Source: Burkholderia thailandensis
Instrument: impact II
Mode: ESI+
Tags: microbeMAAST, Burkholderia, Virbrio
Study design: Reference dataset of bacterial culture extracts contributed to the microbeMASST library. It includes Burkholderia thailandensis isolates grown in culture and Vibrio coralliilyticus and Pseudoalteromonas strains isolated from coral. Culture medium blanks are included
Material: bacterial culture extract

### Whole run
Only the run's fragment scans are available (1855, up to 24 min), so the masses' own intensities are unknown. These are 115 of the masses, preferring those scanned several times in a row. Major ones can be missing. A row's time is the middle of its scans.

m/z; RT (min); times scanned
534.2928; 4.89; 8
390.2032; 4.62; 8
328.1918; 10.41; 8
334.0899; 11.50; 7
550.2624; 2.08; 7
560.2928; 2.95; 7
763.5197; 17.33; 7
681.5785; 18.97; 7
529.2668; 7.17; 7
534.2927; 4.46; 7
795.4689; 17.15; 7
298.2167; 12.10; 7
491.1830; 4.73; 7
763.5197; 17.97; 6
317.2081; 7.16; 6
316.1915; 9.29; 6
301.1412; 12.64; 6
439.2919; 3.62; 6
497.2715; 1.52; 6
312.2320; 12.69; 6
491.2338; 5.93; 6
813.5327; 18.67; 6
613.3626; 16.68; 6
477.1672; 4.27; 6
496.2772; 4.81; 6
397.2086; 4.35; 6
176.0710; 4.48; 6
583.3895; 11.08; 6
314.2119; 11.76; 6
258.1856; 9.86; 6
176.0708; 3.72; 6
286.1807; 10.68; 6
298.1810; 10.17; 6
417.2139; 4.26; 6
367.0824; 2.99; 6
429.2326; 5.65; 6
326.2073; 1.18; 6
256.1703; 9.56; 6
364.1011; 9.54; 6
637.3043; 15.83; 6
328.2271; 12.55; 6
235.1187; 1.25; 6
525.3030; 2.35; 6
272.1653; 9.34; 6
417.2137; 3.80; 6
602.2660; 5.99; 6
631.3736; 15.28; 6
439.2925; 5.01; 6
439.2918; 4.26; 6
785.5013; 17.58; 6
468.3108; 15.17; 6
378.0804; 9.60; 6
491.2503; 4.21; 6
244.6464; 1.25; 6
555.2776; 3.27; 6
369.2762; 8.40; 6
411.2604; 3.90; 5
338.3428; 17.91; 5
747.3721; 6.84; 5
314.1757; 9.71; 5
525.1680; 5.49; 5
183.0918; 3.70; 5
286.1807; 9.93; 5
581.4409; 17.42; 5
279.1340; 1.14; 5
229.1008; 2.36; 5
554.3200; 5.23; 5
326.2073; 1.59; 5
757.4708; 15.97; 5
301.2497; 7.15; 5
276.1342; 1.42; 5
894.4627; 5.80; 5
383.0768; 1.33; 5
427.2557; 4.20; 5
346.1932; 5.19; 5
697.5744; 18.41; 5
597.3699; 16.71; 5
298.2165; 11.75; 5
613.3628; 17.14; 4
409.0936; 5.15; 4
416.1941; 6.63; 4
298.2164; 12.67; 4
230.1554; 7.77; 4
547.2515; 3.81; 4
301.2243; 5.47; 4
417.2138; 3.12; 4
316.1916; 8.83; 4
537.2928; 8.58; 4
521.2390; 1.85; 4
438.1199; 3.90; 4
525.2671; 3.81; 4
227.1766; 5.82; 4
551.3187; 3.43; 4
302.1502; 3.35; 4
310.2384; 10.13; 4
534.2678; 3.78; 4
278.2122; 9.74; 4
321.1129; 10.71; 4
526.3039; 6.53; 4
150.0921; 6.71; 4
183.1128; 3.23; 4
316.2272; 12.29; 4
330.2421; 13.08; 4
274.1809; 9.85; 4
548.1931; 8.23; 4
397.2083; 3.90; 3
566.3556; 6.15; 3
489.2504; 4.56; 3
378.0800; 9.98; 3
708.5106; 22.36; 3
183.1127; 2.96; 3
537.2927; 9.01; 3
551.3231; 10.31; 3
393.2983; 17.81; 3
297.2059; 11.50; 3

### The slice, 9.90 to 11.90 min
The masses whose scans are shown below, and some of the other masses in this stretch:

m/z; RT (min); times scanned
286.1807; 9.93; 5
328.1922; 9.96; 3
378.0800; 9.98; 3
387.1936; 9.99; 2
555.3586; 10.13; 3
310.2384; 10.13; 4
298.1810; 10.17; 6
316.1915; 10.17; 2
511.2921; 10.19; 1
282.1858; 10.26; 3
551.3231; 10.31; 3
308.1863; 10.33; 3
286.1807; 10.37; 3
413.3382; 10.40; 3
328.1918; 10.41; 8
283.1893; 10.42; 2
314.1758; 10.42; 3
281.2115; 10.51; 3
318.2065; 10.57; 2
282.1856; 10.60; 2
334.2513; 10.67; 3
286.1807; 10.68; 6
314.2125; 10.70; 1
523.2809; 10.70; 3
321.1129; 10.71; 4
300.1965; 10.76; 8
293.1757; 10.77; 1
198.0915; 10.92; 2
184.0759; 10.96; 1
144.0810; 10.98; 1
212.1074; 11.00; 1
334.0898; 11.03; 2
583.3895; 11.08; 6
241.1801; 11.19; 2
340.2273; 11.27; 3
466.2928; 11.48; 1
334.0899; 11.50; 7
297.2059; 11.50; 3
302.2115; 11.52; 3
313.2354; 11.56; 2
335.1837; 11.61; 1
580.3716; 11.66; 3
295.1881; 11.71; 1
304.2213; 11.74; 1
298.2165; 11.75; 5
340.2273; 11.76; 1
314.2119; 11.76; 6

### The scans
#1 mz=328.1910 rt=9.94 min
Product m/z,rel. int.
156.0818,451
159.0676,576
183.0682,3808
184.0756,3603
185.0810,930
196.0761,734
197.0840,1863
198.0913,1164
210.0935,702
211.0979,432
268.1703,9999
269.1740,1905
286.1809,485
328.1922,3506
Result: Formula candidates: C20H26NO3+, score 0.87. Top candidate: [M+H]+ of C20H25NO3. If C20H26NO3+: fragment formulas: 286.1809 C18H24NO2+, 268.1703 C18H22NO+, 198.0913 C13H12NO+, 196.0761 C13H10NO+, 184.0756 C12H10NO+, 156.0818 C11H10N+. Mass differences fit C2H4O2 to 268.1703.

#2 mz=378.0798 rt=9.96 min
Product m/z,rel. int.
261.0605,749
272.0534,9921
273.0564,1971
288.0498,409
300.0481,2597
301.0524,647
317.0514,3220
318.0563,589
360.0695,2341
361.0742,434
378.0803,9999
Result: Mass differences fit H2O to 360.0695.

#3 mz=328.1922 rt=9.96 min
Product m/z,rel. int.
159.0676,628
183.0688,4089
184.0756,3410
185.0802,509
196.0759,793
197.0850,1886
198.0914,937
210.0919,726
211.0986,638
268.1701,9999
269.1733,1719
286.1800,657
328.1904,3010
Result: Formula candidates: C20H26NO3+, score 0.79. Top candidate: [M+H]+ of C20H25NO3. If C20H26NO3+: peaks explained: 286.1800 C18H24NO2+, 268.1701 C18H22NO+, 210.0919 C14H12NO+, 196.0759 C13H10NO+, 184.0756 C12H10NO+. Mass differences fit C2H4O2 to 268.1701.

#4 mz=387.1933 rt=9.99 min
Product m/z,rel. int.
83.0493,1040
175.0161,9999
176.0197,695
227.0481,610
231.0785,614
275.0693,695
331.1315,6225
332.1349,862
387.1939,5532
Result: Ion formula probably C21H27N2O5+.

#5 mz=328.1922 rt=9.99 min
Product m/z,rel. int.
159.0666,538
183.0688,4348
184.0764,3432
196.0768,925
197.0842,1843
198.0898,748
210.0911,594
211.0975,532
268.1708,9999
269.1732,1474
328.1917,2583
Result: Formula candidates: C20H26NO3+, score 0.78. Top candidate: [M+H]+ of C20H25NO3. If C20H26NO3+: peaks explained: 268.1708 C18H22NO+, 210.0911 C14H12NO+, 196.0768 C13H10NO+, 184.0764 C12H10NO+. Mass differences fit C2H4O2 to 268.1708.

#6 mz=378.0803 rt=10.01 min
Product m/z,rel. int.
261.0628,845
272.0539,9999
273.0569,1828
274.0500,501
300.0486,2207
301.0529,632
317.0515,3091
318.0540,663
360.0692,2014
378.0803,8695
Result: Formula candidates: C21H16NO4S+, score 0.51. Top candidate: [M+H]+ of C21H15NO4S. If C21H16NO4S+: fragment formulas: 360.0692 C21H14NO3S+, 300.0486 C19H10NOS+, 272.0539 C18H10NS+. Mass differences fit H2O to 360.0692.

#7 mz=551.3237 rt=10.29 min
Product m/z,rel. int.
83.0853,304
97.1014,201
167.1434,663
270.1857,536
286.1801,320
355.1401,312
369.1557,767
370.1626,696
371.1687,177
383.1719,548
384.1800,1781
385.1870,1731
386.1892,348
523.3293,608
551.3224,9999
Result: Mass differences fit CO to 523.3293. Low-mass fragments fit 97.1014 C7H13+, 83.0853 C6H11+.

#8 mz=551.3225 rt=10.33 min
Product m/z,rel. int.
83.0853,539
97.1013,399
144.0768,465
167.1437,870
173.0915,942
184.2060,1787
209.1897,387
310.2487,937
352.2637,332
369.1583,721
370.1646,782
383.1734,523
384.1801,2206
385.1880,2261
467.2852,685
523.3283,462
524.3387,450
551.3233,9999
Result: Mass differences fit CO to 523.3283. Low-mass fragments fit 167.1437 C11H19O+, 97.1013 C7H13+, 83.0853 C6H11+.

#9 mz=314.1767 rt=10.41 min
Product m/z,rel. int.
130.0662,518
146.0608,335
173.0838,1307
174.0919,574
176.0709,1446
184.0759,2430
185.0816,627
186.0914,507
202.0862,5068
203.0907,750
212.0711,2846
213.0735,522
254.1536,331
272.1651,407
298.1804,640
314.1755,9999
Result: Formula candidates: C19H24NO3+, score 0.65. If C19H24NO3+: fragments: 272.1651 C17H22NO2+, 254.1536 C17H20NO+, 212.0711 C13H10NO2+, 202.0862 C12H12NO2+, 186.0914 C12H12NO+, 184.0759 C12H10NO+, 176.0709 C10H10NO2+, 174.0919 C11H12NO+, 146.0608 C9H8NO+, 130.0662 C9H8N+.

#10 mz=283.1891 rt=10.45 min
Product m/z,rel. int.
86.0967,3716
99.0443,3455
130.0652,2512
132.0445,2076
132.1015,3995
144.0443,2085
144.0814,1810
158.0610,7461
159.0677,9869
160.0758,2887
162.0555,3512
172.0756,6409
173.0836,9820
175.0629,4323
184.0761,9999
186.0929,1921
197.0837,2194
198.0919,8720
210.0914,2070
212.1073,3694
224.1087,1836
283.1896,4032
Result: Low-mass fragments fit 144.0814 C10H10N+, 130.0652 C9H8N+, 86.0967 C5H12N+. Possible markers: 130.0652 (indole methylene).

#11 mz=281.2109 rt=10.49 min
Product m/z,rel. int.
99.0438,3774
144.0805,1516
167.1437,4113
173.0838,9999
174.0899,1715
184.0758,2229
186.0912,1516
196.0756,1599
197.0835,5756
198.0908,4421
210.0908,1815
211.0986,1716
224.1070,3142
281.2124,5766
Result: Ion formula C17H29O3+; adduct and structure open. A better scan would help confirm this. Some main peaks are unassigned, so the spectrum may be mixed.

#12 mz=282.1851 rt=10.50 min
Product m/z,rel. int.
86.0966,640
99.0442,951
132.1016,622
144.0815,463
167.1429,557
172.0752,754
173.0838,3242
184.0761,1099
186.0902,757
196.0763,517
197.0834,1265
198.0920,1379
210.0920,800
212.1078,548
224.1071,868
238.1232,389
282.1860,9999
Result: Formula candidates: C19H24NO+, score 0.90. Top candidate: [M+H]+ of C19H23NO. If C19H24NO+: assigned ions: 238.1232 C16H16NO+, 224.1071 C15H14NO+, 212.1078 C14H14NO+, 210.0920 C14H12NO+, 198.0920 C13H12NO+, 196.0763 C13H10NO+, 184.0761 C12H10NO+, 172.0752 C11H10NO+, 167.1429 C11H19O+, 144.0815 C10H10N+, 86.0966 C5H12N+.

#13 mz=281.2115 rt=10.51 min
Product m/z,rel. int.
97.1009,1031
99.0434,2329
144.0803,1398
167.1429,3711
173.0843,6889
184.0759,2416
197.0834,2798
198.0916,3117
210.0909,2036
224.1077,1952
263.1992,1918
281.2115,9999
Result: Low-mass fragments fit 97.1009 C7H13+.

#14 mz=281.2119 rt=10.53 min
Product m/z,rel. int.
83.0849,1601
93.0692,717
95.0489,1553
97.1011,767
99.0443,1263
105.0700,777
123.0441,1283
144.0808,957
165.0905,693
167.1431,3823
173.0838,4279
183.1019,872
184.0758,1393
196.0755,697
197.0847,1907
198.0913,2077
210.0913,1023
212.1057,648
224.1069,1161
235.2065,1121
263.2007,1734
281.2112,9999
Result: Mass differences fit H2O to 263.2007, CH2O2 to 235.2065. Low-mass fragments fit 105.0700 C8H9+, 97.1011 C7H13+, 83.0849 C6H11+.

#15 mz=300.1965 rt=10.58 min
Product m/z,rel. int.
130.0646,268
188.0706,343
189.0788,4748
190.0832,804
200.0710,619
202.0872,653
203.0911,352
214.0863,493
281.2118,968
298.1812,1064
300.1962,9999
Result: Ion formula probably C19H26NO2+. (p = 0.60).
Possible structures for C19H25NO2 [M+H]+ (probability): 0.45 1-hydroxy-3-methyl-2-[(E)-non-2-enyl]quinolin-4-one, CCCCCCC=CCc1c(C)c(=O)c2ccccc2n1O | 0.55 none of these
Peaks: 130.0646 C9H8N+ | 188.0706 C11H10NO2+ | 189.0788 C11H11NO2+• | 200.0710 C12H10NO2+ | 202.0872 C12H12NO2+ (loss of C7H14) | 214.0863 C13H12NO2+ (loss of C6H14) | 300.1962 C19H26NO2+ precursor

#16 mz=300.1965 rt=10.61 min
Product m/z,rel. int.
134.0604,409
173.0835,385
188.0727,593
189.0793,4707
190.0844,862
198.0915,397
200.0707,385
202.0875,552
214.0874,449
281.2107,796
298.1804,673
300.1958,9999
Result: Ion formula probably C19H26NO2+. (p = 0.60).
Possible structures for C19H25NO2 [M+H]+ (probability): 0.45 1-hydroxy-3-methyl-2-[(E)-non-2-enyl]quinolin-4-one, CCCCCCC=CCc1c(C)c(=O)c2ccccc2n1O | 0.55 none of these
Peaks: 134.0604 C8H8NO+ | 189.0793 C11H11NO2+• | 198.0915 C13H12NO+ | 200.0707 C12H10NO2+ | 202.0875 C12H12NO2+ (loss of C7H14) | 214.0874 C13H12NO2+ (loss of C6H14) | 300.1958 C19H26NO2+ precursor

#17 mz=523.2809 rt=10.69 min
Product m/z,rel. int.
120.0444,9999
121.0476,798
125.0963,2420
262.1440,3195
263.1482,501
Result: Ion formula probably C30H39N2O6+. (p = 0.80). Class: Benzene and substituted derivatives.
Peaks: 120.0444 C7H6NO+ | 125.0963 C8H13O+ | 262.1440 C15H20NO3+

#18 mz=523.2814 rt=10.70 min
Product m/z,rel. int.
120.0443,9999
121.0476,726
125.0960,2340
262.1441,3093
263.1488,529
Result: Ion formula probably C30H39N2O6+. (p = 0.80). Class: Benzene and substituted derivatives.
Peaks: 120.0443 C7H6NO+ | 125.0960 C8H13O+ | 262.1441 C15H20NO3+

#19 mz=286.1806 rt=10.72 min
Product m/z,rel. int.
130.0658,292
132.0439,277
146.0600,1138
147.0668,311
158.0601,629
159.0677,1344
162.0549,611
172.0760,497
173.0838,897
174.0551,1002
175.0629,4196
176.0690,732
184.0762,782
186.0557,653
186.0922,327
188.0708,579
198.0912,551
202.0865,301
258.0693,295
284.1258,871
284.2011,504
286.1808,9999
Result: [M+H]+ of C18H23NO2; best candidate, uncertain: 1-hydroxy-2-(non-1-en-1-yl)quinolin-4-one, CCCCCCCC=Cc1cc(=O)c2ccccc2n1O. (p = 0.59). Class: Quinolines and derivatives.
Possible structures for C18H23NO2 [M+H]+ (probability): 0.59 1-hydroxy-2-(non-1-en-1-yl)quinolin-4-one, CCCCCCCC=Cc1cc(=O)c2ccccc2n1O | 0.13 CCCCCC=CCc1c(C)c(O)c2ccccc2[n+]1[O-] | 0.28 none of these
Peaks: 130.0658 C9H8N+ | 132.0439 C8H6NO+ | 146.0600 C9H8NO+ | 158.0601 C10H8NO+ | 159.0677 C10H9NO+• | 162.0549 C9H8NO2+ | 172.0760 C11H10NO+ | 173.0838 C11H11NO+• | 174.0551 C10H8NO2+ | 175.0629 C10H9NO2+• | 184.0762 C12H10NO+ | 186.0557 C11H8NO2+ | 186.0922 C12H12NO+ | 188.0708 C11H10NO2+ (loss of C7H14) | 198.0912 C13H12NO+ (loss of C5H12O) | 202.0865 C12H12NO2+ (loss of C6H12) | 286.1808 C18H24NO2+ precursor

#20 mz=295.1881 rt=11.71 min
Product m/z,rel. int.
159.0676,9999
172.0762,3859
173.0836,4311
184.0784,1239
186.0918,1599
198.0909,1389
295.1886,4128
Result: No confident match or formula.

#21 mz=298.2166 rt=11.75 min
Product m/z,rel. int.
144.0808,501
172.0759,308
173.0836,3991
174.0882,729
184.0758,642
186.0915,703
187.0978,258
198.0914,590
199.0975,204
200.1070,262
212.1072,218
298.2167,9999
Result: C20H28NO+; most likely C20H27NO as [M+H]+. No structure assigned. (p = 0.97). Class: Quinolines and derivatives.
Possible structures for C20H27NO [M+H]+ (probability): 0.08 2-dec-2-enyl-3-methyl-1H-quinolin-4-one, CCCCCCCC=CCc1[nH]c2ccccc2c(=O)c1C (in silico) | 0.07 3-ethyl-2-non-2-enyl-1H-quinolin-4-one, CCCCCCC=CCc1[nH]c2ccccc2c(=O)c1CC | 0.04 1,3-dimethyl-2-[(E)-non-2-enyl]quinolin-4-one, CCCCCCC=CCc1c(C)c(=O)c2ccccc2n1C | 0.81 none of these
Peaks: 144.0808 C10H10N+ | 172.0759 C11H10NO+ | 173.0836 C11H11NO+• | 184.0758 C12H10NO+ | 186.0915 C12H12NO+ | 198.0914 C13H12NO+ | 200.1070 C13H14NO+ (loss of C7H14) | 212.1072 C14H14NO+ (loss of C6H14) | 298.2167 C20H28NO+ precursor

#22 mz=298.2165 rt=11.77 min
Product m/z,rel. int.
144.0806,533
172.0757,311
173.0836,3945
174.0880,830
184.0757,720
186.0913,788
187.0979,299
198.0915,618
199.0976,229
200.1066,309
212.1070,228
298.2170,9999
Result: C20H28NO+; most likely C20H27NO as [M+H]+. No structure assigned. (p = 0.97). Class: Quinolines and derivatives.
Possible structures for C20H27NO [M+H]+ (probability): 0.08 2-dec-2-enyl-3-methyl-1H-quinolin-4-one, CCCCCCCC=CCc1[nH]c2ccccc2c(=O)c1C (in silico) | 0.07 3-ethyl-2-non-2-enyl-1H-quinolin-4-one, CCCCCCC=CCc1[nH]c2ccccc2c(=O)c1CC | 0.04 1,3-dimethyl-2-[(E)-non-2-enyl]quinolin-4-one, CCCCCCC=CCc1c(C)c(=O)c2ccccc2n1C | 0.81 none of these
Peaks: 144.0806 C10H10N+ | 172.0757 C11H10NO+ | 173.0836 C11H11NO+• | 184.0757 C12H10NO+ | 186.0913 C12H12NO+ | 198.0915 C13H12NO+ | 200.1066 C13H14NO+ (loss of C7H14) | 212.1070 C14H14NO+ (loss of C6H14) | 298.2170 C20H28NO+ precursor

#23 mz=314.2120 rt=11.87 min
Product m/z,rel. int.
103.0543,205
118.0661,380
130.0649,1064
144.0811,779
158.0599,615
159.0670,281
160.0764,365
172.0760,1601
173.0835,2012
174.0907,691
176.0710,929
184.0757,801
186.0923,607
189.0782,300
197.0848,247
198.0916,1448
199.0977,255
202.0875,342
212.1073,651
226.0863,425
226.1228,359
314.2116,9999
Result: Best formula C20H27NO2 as [M+H]+; not identified further.
Peaks: 103.0543 C8H7+ | 118.0661 C8H8N+ | 130.0649 C9H8N+ | 144.0811 C10H10N+ | 158.0599 C10H8NO+ | 159.0670 C10H9NO+• | 160.0764 C10H10NO+ | 172.0760 C11H10NO+ | 173.0835 C11H11NO+• | 174.0907 C11H12NO+ | 176.0710 C10H10NO2+ | 184.0757 C12H10NO+ | 186.0923 C12H12NO+ | 189.0782 C11H11NO2+• | 197.0848 C13H11NO+• | 198.0916 C13H12NO+ | 202.0875 C12H12NO2+ | 212.1073 C14H14NO+ | 226.1228 C15H16NO+ (loss of C5H12O) | 314.2116 C20H28NO2+ precursor

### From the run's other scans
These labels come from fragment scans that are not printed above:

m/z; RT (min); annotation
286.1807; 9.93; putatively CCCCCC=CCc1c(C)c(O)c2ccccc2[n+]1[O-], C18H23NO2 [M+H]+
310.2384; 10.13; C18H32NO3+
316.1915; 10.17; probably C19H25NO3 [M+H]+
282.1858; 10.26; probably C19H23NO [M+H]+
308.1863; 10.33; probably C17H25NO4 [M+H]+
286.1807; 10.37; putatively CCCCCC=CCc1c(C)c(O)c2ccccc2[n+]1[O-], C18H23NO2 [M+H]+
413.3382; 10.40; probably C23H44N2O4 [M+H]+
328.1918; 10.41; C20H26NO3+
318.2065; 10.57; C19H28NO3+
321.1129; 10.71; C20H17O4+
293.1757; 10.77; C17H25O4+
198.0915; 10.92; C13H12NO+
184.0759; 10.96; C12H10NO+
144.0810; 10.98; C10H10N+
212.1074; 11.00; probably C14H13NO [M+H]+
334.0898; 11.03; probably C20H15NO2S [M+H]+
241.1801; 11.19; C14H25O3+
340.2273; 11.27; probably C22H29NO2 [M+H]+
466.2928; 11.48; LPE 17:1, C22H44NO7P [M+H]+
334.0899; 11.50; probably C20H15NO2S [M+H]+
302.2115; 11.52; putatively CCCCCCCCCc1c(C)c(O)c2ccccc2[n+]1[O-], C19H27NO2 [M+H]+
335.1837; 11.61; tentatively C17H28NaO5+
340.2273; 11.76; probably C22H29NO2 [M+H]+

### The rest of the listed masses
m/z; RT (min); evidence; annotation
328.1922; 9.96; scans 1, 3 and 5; unlabelled
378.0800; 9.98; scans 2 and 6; unlabelled
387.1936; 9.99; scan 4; tentatively C21H27N2O5+
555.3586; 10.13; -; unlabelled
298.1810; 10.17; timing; probably [M+H-H2O]+ of the molecule that gives 316.1915 (C19H25NO3)
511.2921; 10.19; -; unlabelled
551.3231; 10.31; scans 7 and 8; unlabelled
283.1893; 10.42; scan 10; unlabelled
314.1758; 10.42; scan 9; unlabelled
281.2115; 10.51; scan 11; probably C17H29O3+ (the spectrum may be mixed)
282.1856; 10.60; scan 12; unlabelled
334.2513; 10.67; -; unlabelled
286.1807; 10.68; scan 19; tentatively 1-hydroxy-2-(non-1-en-1-yl)quinolin-4-one, C18H23NO2 [M+H]+
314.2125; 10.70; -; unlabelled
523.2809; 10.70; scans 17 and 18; tentatively C30H39N2O6+
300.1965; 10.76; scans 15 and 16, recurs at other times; tentatively C19H26NO2+ (perhaps background, or a peak's tail)
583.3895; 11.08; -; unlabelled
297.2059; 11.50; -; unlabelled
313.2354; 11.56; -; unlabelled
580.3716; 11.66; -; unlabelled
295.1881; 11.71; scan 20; unlabelled
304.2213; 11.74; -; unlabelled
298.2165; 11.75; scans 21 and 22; probably C20H27NO [M+H]+
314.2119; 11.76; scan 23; probably C20H27NO2 [M+H]+

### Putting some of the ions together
- At 10.17 min, 2 masses probably come from one molecule, C19H25NO3: 316.1915 [M+H]+ and 298.1810 [M+H-H2O]+.